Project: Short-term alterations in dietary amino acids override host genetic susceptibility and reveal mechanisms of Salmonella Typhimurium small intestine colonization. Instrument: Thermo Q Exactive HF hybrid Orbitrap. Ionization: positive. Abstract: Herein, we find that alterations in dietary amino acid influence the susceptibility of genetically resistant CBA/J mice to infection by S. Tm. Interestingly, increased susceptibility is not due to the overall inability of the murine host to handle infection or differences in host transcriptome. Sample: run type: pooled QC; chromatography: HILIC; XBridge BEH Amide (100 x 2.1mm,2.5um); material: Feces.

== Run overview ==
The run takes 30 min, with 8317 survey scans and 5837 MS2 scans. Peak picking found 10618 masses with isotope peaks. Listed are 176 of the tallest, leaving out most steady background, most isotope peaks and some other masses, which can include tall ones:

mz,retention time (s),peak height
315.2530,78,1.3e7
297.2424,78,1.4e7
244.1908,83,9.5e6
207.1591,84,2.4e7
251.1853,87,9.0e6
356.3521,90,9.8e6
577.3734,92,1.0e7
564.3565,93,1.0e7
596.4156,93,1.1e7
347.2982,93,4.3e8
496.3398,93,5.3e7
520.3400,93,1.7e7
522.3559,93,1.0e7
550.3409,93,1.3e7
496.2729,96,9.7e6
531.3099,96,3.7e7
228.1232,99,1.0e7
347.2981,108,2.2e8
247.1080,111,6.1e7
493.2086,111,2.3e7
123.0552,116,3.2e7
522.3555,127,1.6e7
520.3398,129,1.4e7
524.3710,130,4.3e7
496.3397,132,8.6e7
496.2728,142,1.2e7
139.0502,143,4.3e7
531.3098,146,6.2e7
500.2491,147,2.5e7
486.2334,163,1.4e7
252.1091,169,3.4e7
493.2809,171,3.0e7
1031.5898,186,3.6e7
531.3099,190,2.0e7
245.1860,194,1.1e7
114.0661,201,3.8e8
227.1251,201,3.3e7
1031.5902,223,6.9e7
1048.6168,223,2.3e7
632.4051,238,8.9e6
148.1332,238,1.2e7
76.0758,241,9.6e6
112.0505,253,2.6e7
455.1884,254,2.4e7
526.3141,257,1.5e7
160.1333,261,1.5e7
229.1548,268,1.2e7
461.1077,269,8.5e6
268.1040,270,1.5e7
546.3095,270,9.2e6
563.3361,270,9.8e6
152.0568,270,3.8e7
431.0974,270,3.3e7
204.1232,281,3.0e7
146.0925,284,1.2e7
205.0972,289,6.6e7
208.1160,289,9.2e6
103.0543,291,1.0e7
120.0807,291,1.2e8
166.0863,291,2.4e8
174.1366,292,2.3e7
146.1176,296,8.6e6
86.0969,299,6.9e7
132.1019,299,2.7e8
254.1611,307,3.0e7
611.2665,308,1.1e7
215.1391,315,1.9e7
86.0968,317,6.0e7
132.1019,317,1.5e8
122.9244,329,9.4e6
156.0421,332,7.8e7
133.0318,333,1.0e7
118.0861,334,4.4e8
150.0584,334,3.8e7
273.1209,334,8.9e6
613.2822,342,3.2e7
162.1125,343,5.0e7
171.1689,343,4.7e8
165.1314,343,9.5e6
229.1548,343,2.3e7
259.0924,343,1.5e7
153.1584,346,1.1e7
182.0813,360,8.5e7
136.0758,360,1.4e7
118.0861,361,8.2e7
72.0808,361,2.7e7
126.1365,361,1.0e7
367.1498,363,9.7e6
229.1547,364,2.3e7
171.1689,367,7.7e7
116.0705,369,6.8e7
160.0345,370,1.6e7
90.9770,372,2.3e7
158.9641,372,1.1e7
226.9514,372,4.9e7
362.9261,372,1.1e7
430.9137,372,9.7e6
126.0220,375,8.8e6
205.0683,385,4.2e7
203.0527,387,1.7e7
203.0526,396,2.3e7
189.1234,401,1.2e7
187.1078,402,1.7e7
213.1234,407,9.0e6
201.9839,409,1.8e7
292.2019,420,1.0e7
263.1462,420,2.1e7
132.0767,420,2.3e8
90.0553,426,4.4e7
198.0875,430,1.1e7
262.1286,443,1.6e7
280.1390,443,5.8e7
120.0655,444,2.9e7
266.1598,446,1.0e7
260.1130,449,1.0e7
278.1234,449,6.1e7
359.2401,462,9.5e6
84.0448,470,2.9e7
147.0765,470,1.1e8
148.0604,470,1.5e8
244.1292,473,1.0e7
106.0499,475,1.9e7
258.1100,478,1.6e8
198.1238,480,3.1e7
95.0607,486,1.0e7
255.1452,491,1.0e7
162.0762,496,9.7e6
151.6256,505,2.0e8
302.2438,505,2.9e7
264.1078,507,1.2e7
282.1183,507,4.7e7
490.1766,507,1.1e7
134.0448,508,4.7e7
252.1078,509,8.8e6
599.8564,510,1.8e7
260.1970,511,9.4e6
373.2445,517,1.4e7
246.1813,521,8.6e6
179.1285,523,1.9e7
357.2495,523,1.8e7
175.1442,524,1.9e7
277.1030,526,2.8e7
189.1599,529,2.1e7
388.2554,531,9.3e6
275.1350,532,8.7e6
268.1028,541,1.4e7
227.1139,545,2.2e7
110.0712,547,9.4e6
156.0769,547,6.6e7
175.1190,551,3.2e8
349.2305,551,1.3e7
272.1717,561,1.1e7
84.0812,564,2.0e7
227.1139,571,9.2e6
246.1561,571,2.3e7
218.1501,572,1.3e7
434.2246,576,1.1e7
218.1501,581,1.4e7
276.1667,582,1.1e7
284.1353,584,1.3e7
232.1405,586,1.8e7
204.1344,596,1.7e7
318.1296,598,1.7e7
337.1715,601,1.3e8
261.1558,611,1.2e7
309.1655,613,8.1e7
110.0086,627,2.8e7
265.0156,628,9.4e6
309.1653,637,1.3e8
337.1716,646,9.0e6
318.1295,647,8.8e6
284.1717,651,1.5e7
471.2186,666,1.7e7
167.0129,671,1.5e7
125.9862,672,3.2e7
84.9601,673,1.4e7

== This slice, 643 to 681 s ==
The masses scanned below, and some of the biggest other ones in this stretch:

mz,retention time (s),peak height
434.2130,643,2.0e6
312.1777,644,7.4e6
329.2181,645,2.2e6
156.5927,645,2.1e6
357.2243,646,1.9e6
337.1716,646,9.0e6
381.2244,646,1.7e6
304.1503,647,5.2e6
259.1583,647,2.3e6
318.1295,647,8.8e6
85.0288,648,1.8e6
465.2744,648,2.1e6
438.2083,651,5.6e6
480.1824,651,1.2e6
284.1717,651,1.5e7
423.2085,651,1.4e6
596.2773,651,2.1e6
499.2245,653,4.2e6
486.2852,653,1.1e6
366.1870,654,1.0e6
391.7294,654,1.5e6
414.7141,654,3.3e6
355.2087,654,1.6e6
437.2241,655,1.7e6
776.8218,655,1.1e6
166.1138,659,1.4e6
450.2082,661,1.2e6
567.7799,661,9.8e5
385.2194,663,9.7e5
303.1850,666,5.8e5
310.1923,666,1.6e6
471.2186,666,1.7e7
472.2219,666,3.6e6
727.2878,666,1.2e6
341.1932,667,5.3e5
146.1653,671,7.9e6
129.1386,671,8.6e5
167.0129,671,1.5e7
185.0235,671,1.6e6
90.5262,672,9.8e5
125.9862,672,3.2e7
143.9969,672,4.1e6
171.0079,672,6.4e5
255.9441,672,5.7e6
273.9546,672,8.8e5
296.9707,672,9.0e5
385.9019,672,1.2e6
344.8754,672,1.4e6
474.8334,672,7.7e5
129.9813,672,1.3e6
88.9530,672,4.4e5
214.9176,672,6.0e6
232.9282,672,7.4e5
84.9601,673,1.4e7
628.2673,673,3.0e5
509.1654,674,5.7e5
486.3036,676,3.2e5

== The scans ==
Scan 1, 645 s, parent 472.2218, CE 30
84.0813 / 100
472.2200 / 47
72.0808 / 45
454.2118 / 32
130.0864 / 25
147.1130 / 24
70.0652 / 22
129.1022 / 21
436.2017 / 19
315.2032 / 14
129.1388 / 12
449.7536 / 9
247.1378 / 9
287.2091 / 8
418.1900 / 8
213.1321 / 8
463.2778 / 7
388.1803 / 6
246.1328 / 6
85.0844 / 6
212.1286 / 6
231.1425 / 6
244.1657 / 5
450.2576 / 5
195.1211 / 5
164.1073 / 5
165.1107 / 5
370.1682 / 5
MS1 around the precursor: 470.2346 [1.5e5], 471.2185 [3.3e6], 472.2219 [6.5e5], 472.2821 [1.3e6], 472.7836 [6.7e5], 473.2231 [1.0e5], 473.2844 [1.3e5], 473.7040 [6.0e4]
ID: Likely formula C18H34N2O12 ([M+H]+, ion C18H35N2O12+). The selected precursor is its M+1 isotope peak. (p = 0.86) The spectrum may be mixed.

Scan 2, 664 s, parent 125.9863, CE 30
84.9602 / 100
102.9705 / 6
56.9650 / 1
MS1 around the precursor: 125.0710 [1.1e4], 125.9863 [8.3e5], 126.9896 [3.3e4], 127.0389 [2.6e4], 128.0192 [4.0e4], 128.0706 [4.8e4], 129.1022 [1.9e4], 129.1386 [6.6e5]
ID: Reads as calcium adduct ion (CaC3H4NO2+). (p = 0.65)

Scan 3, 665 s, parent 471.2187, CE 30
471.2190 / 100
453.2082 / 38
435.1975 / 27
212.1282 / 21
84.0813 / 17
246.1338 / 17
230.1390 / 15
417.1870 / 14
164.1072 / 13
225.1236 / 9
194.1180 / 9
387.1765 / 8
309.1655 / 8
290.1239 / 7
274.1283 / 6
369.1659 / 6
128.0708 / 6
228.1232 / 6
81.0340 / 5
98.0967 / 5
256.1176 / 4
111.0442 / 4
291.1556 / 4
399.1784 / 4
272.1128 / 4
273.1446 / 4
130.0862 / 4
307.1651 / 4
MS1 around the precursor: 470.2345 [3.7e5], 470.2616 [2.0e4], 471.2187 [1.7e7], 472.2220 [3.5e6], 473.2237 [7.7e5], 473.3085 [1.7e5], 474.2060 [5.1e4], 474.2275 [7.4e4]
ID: [M+H]+ of C18H34N2O12; a weak lead is O=C(O)C(CCCCNCC(=O)C(O)C(O)C(O)CO)NCC(=O)C(O)C(O)C(O)CO or something close to it. (p = 0.51).
Peak formulas, by exact mass:
  81.0340 C5H5O+
  84.0813 C5H10N+
  98.0967 C6H12N+
  111.0442 C6H7O2+
  128.0708 C6H10NO2+
  130.0862 C6H12NO2+
  164.1072 C10H14NO+
  194.1180 C11H16NO2+
  212.1282 C11H18NO3+
  225.1236 C11H17N2O3+
  228.1232 C11H18NO4+
  230.1390 C11H20NO4+
  246.1338 C11H20NO5+
  256.1176 C12H18NO5+
  273.1446 C12H21N2O5+ loss of C6H14O7
  274.1283 C12H20NO6+ loss of C6H15NO6
  290.1239 C12H20NO7+ loss of C6H15NO5
  291.1556 C12H23N2O6+ loss of C6H12O6
  307.1651 C16H23N2O4+
  309.1655 C12H25N2O7+ loss of C6H10O5
  369.1659 C17H25N2O7+
  387.1765 C17H27N2O8+
  417.1870 C18H29N2O9+ loss of 3 H2O
  435.1975 C18H31N2O10+ loss of 2 H2O
  453.2082 C18H33N2O11+ loss of H2O
  471.2190 C18H35N2O12+ (precursor)
Structure candidates for C18H34N2O12 [M+H]+, most likely first:
  O=C(O)C(CCCCNCC(=O)C(O)C(O)C(O)CO)NCC(=O)C(O)C(O)C(O)CO: 0.19
  NC(CCCCNCC1(O)OCC(O)C(OC2OC(CO)C(O)C(O)C2O)C1O)C(=O)O: 0.12
  NC(CCCCNCC(=O)C(O)C(OC1OC(CO)C(O)C(O)C1O)C(O)CO)C(=O)O: 0.08
  not listed: 0.61

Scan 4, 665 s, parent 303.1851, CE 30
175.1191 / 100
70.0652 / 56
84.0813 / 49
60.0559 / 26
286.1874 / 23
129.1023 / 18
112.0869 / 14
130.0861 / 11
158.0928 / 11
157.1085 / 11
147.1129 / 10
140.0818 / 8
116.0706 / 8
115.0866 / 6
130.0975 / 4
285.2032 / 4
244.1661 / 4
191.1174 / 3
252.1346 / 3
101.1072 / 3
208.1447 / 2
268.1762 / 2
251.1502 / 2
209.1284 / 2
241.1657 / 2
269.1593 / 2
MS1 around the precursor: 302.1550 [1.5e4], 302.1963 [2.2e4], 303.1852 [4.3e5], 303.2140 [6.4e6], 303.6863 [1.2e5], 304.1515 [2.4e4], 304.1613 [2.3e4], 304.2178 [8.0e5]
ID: By mass alone: 158.0928 C6H12N3O2+, 157.1085 C6H13N4O+, 147.1129 C6H15N2O2+, 140.0818 C6H10N3O+, 130.0861 C6H12NO2+, 129.1023 C6H13N2O+, 116.0706 C5H10NO2+, 115.0866 C5H11N2O+, 112.0869 C5H10N3+, 84.0813 C5H10N+, 70.0652 C4H8N+. No confident formula. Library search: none. The spectrum may be mixed.

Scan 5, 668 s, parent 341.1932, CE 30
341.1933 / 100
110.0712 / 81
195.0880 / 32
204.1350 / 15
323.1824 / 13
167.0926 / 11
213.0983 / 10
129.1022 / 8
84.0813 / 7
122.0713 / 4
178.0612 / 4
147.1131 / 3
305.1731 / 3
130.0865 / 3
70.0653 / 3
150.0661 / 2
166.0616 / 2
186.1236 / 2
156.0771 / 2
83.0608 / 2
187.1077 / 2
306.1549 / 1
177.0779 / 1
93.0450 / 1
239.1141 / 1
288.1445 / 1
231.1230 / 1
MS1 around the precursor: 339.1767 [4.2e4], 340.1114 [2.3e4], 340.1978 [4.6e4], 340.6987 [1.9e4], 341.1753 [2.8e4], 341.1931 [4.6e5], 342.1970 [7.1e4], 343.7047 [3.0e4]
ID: The ion is C14H25N6O4+. (p = 1.00).
Peak formulas, by exact mass:
  84.0813 C5H10N+
  110.0712 C5H8N3+
  122.0713 C6H8N3+
  129.1022 C6H13N2O+
  147.1131 C6H15N2O2+ loss of C8H10N4O2
  167.0926 C7H11N4O+ loss of C7H14N2O3
  178.0612 C8H8N3O2+ loss of C6H17N3O2
  195.0880 C8H11N4O2+ loss of C6H14N2O2
  204.1350 C8H18N3O3+ loss of C6H7N3O
  213.0983 C8H13N4O3+ loss of C6H12N2O
  323.1824 C14H23N6O3+ loss of H2O
  341.1933 C14H25N6O4+ (precursor)

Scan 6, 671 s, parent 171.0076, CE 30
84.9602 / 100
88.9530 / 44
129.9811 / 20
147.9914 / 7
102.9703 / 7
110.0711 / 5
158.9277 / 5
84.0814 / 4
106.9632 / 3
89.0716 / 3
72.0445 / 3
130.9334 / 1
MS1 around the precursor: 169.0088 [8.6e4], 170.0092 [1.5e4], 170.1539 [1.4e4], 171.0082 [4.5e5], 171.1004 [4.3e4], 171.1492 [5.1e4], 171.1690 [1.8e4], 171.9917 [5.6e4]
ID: Likely inorganic or metal-containing ion. (p = 0.80)

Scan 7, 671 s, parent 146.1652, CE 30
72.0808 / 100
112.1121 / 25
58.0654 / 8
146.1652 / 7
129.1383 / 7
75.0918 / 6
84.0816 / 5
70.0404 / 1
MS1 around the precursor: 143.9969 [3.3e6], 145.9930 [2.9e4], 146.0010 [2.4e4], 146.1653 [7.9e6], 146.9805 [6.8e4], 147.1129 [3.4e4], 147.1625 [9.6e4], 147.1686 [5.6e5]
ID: Level 2: spermidine | C7H19N3 | [M+H]+ | NCCCCNCCCN.
Peak formulas, by exact mass:
  58.0654 C3H8N+ loss of C4H12N2
  72.0808 C4H10N+ loss of C3H10N2
  75.0918 C3H11N2+ loss of C4H9N
  129.1383 C7H17N2+ loss of NH3
  146.1652 C7H20N3+ (precursor)

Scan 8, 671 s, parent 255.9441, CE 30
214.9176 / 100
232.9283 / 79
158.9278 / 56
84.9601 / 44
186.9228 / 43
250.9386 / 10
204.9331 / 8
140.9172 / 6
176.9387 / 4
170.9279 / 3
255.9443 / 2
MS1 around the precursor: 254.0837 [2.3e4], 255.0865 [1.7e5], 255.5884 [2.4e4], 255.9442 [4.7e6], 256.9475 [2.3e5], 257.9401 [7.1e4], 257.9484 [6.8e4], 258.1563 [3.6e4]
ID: Likely inorganic or metal-containing ion. (p = 0.80)

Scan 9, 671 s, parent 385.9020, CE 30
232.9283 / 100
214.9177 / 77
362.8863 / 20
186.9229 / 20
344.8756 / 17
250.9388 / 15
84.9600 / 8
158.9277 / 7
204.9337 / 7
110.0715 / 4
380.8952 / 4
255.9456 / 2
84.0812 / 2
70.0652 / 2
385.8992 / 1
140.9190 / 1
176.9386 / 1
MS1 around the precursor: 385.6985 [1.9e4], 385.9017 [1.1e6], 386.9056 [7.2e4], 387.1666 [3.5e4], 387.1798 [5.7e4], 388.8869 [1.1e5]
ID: Likely inorganic or metal-containing ion. (p = 0.80)

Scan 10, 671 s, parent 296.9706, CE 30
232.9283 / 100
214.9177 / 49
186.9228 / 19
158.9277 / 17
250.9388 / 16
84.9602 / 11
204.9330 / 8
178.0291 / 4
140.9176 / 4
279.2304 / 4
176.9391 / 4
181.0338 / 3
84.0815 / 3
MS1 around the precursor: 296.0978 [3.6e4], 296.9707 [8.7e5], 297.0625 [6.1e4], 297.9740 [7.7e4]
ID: Likely inorganic or metal-containing ion. (p = 0.80)

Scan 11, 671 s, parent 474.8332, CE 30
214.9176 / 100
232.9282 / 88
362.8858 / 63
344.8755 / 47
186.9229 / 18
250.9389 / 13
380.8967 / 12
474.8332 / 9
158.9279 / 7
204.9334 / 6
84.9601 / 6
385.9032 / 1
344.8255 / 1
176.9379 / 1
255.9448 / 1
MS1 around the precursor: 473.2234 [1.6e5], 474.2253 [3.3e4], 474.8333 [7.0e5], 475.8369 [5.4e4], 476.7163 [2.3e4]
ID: Likely inorganic or metal-containing ion. (p = 0.80)

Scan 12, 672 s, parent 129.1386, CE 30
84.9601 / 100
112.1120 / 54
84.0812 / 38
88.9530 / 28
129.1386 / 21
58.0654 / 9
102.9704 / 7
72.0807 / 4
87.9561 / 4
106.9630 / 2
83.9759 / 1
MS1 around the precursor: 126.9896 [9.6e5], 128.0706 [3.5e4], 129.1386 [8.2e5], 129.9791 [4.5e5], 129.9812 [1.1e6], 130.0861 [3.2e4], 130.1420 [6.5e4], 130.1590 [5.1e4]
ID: Appears at about the same time as scan 7, and together they fit one molecule, C7H19N3, as [M+H]+ there and [M+H-NH3]+ here. That would make the ion C7H17N2+.

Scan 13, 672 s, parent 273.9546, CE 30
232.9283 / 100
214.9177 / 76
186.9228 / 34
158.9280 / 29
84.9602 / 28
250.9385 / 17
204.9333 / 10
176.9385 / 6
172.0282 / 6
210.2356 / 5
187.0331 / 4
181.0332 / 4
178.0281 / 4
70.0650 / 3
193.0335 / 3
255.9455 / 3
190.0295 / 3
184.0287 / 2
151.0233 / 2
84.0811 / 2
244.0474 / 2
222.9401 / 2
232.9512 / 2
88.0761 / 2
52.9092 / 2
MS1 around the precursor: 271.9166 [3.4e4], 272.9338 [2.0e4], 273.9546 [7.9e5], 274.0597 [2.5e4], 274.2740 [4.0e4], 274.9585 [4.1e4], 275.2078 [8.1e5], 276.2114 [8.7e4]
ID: Likely inorganic or metal-containing ion. (p = 0.80)

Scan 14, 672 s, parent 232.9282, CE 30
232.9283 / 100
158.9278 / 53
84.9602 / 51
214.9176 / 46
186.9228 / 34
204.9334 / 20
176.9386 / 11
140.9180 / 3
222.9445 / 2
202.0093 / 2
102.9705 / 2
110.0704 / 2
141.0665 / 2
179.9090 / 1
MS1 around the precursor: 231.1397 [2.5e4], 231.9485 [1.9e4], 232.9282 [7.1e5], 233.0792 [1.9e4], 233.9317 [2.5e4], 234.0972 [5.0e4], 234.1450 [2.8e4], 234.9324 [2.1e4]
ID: Likely inorganic or metal-containing ion. (p = 0.80)

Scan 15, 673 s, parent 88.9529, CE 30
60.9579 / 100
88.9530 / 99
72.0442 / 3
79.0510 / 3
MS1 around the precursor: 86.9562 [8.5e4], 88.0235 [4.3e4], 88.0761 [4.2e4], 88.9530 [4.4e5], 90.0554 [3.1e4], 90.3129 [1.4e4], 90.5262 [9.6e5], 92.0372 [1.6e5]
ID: Likely inorganic or metal-containing ion. (p = 0.80)

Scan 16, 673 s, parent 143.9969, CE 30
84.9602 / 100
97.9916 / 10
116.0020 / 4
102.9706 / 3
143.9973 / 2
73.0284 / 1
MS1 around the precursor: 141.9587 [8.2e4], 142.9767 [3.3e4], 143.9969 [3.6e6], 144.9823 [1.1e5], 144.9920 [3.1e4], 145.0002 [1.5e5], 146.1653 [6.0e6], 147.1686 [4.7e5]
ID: Likely inorganic or metal-containing ion. (p = 0.65)

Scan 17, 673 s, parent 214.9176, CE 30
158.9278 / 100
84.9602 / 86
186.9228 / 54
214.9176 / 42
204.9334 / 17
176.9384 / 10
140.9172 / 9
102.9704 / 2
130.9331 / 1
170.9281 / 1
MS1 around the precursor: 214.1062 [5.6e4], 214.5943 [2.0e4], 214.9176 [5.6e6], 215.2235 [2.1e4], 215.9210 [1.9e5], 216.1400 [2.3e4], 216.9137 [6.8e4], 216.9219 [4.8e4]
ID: Likely inorganic or metal-containing ion. (p = 0.80)

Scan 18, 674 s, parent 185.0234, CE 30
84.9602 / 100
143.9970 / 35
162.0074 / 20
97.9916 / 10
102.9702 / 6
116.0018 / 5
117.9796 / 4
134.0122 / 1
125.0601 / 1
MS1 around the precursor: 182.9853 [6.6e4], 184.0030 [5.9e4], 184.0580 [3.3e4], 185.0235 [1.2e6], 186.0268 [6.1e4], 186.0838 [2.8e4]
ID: Reads as calcium adduct ion (CaC5H9N2O3+). (p = 0.93)

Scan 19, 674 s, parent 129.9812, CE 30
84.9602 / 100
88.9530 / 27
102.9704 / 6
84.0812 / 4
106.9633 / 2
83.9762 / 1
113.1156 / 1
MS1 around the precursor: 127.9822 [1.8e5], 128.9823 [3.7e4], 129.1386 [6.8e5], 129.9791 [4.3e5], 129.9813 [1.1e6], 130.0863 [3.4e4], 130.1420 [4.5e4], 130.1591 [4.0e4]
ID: Likely inorganic or metal-containing ion. (p = 0.80)

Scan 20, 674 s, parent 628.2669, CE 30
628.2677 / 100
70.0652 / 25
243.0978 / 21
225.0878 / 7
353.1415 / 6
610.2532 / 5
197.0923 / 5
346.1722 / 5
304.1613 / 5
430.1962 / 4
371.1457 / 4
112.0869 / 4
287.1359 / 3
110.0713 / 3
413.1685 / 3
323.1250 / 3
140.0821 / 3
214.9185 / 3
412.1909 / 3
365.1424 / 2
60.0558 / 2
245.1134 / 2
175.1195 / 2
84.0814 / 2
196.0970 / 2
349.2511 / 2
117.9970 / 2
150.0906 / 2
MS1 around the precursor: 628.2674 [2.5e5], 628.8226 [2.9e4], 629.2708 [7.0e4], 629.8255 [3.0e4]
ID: Mass differences fit C12H20O10 to 304.1613. By mass alone: 140.0821 C6H10N3O+, 112.0869 C5H10N3+, 110.0713 C5H8N3+, 70.0652 C4H8N+. No confident formula. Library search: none.

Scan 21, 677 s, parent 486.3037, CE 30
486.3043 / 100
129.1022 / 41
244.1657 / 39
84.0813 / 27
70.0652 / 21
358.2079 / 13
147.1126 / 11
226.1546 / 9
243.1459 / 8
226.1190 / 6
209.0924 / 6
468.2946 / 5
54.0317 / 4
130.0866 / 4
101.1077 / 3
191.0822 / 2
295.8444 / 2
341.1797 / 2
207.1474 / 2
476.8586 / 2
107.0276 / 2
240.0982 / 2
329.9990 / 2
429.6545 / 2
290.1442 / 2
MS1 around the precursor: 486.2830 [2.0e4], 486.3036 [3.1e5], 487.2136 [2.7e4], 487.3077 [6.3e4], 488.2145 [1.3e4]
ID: Likely formula C21H39N7O6 ([M+H]+, ion C21H40N7O6+). (p = 1.00). Class: Polypeptides.
Peak formulas, by exact mass:
  70.0652 C4H8N+
  84.0813 C5H10N+
  101.1077 C5H13N2+
  129.1022 C6H13N2O+
  130.0866 C6H12NO2+
  147.1126 C6H15N2O2+
  191.0822 C10H11N2O2+
  209.0924 C10H13N2O3+
  226.1190 C10H16N3O3+
  226.1546 C11H20N3O2+
  240.0982 C10H14N3O4+
  243.1459 C10H19N4O3+
  244.1657 C11H22N3O3+
  358.2079 C15H28N5O5+ loss of C6H12N2O
  468.2946 C21H38N7O5+ loss of H2O
  486.3043 C21H40N7O6+ (precursor)
Structure candidates for C21H39N7O6 [M+H]+, most likely first:
  NCCCCC(N)C(=O)NC(CC(N)=O)C(=O)N1CCCC1C(=O)NC(CCCCN)C(=O)O (in silico): 0.17
  not listed: 0.83

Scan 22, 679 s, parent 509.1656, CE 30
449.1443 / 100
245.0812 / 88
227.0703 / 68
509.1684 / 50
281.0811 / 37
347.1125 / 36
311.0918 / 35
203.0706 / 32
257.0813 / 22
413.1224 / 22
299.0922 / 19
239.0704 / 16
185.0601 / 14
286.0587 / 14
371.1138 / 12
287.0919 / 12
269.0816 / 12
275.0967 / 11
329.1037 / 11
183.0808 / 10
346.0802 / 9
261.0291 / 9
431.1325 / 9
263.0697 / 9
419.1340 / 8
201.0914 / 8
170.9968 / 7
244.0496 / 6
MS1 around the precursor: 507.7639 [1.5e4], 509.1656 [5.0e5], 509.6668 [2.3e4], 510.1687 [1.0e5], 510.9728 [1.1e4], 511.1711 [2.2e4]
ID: Tentative composition C24H29O12+. (p = 0.78).
Peak formulas, by exact mass:
  183.0808 C13H11O+
  185.0601 C12H9O2+
  201.0914 C13H13O2+
  203.0706 C12H11O3+
  227.0703 C14H11O3+
  239.0704 C15H11O3+
  245.0812 C14H13O4+
  257.0813 C15H13O4+
  263.0697 C17H11O3+
  269.0816 C16H13O4+
  275.0967 C8H19O10+
  281.0811 C17H13O4+
  287.0919 C16H15O5+
  299.0922 C17H15O5+
  311.0918 C18H15O5+ loss of C6H14O7
  347.1125 C18H19O7+ loss of C6H10O5
  371.1138 C20H19O7+ loss of C4H10O5
  413.1224 C22H21O8+
  419.1340 C21H23O9+ loss of C3H6O3
  449.1443 C22H25O10+ loss of C2H4O2
  509.1684 C24H29O12+ (precursor)

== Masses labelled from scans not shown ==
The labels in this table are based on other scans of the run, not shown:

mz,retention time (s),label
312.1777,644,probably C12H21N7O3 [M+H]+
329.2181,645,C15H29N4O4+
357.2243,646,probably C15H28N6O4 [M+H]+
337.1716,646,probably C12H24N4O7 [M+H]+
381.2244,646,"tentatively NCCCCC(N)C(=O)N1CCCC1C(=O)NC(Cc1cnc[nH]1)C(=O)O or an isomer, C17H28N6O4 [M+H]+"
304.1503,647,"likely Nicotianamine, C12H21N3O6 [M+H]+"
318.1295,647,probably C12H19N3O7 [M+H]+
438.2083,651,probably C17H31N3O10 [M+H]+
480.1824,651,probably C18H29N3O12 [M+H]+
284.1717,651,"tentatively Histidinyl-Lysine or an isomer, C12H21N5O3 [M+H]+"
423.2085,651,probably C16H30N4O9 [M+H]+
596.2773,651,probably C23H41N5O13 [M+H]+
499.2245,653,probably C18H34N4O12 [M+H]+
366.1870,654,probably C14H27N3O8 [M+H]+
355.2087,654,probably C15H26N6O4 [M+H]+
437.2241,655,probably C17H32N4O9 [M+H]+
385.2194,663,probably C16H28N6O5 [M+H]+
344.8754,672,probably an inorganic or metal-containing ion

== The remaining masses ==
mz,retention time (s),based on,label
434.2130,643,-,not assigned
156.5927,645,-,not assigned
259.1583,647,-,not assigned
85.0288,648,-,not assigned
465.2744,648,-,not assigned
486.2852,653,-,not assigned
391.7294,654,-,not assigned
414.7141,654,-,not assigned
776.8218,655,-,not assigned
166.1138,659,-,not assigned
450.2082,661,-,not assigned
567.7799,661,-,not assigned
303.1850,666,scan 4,not assigned
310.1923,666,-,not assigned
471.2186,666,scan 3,"tentatively O=C(O)C(CCCCNCC(=O)C(O)C(O)C(O)CO)NCC(=O)C(O)C(O)C(O)CO or an isomer, C18H34N2O12 [M+H]+"
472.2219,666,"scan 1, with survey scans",probably an isotope peak of 471.2186
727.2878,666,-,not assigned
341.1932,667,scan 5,C14H25N6O4+
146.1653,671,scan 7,"putatively spermidine, C7H19N3 [M+H]+"
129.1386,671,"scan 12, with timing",probably [M+H-NH3]+ of the molecule that gives 146.1653 (putatively spermidine)
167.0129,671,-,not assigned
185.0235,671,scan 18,probably a calcium adduct ion
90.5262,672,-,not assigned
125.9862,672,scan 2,probably a calcium adduct ion
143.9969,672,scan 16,probably an inorganic or metal-containing ion
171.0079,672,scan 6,probably an inorganic or metal-containing ion
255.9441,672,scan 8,probably an inorganic or metal-containing ion
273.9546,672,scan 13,probably an inorganic or metal-containing ion
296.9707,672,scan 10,probably an inorganic or metal-containing ion
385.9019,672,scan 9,probably an inorganic or metal-containing ion
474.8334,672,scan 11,probably an inorganic or metal-containing ion
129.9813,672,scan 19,probably an inorganic or metal-containing ion
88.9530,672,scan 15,probably an inorganic or metal-containing ion
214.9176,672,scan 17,probably an inorganic or metal-containing ion
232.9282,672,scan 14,probably an inorganic or metal-containing ion
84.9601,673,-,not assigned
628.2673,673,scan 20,not assigned
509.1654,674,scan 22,tentatively C24H29O12+
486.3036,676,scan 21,probably C21H39N7O6 [M+H]+

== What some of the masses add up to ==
- At 671 s, 2 masses probably come from one molecule, putatively spermidine (C7H19N3): 146.1653 [M+H]+ and 129.1386 [M+H-NH3]+.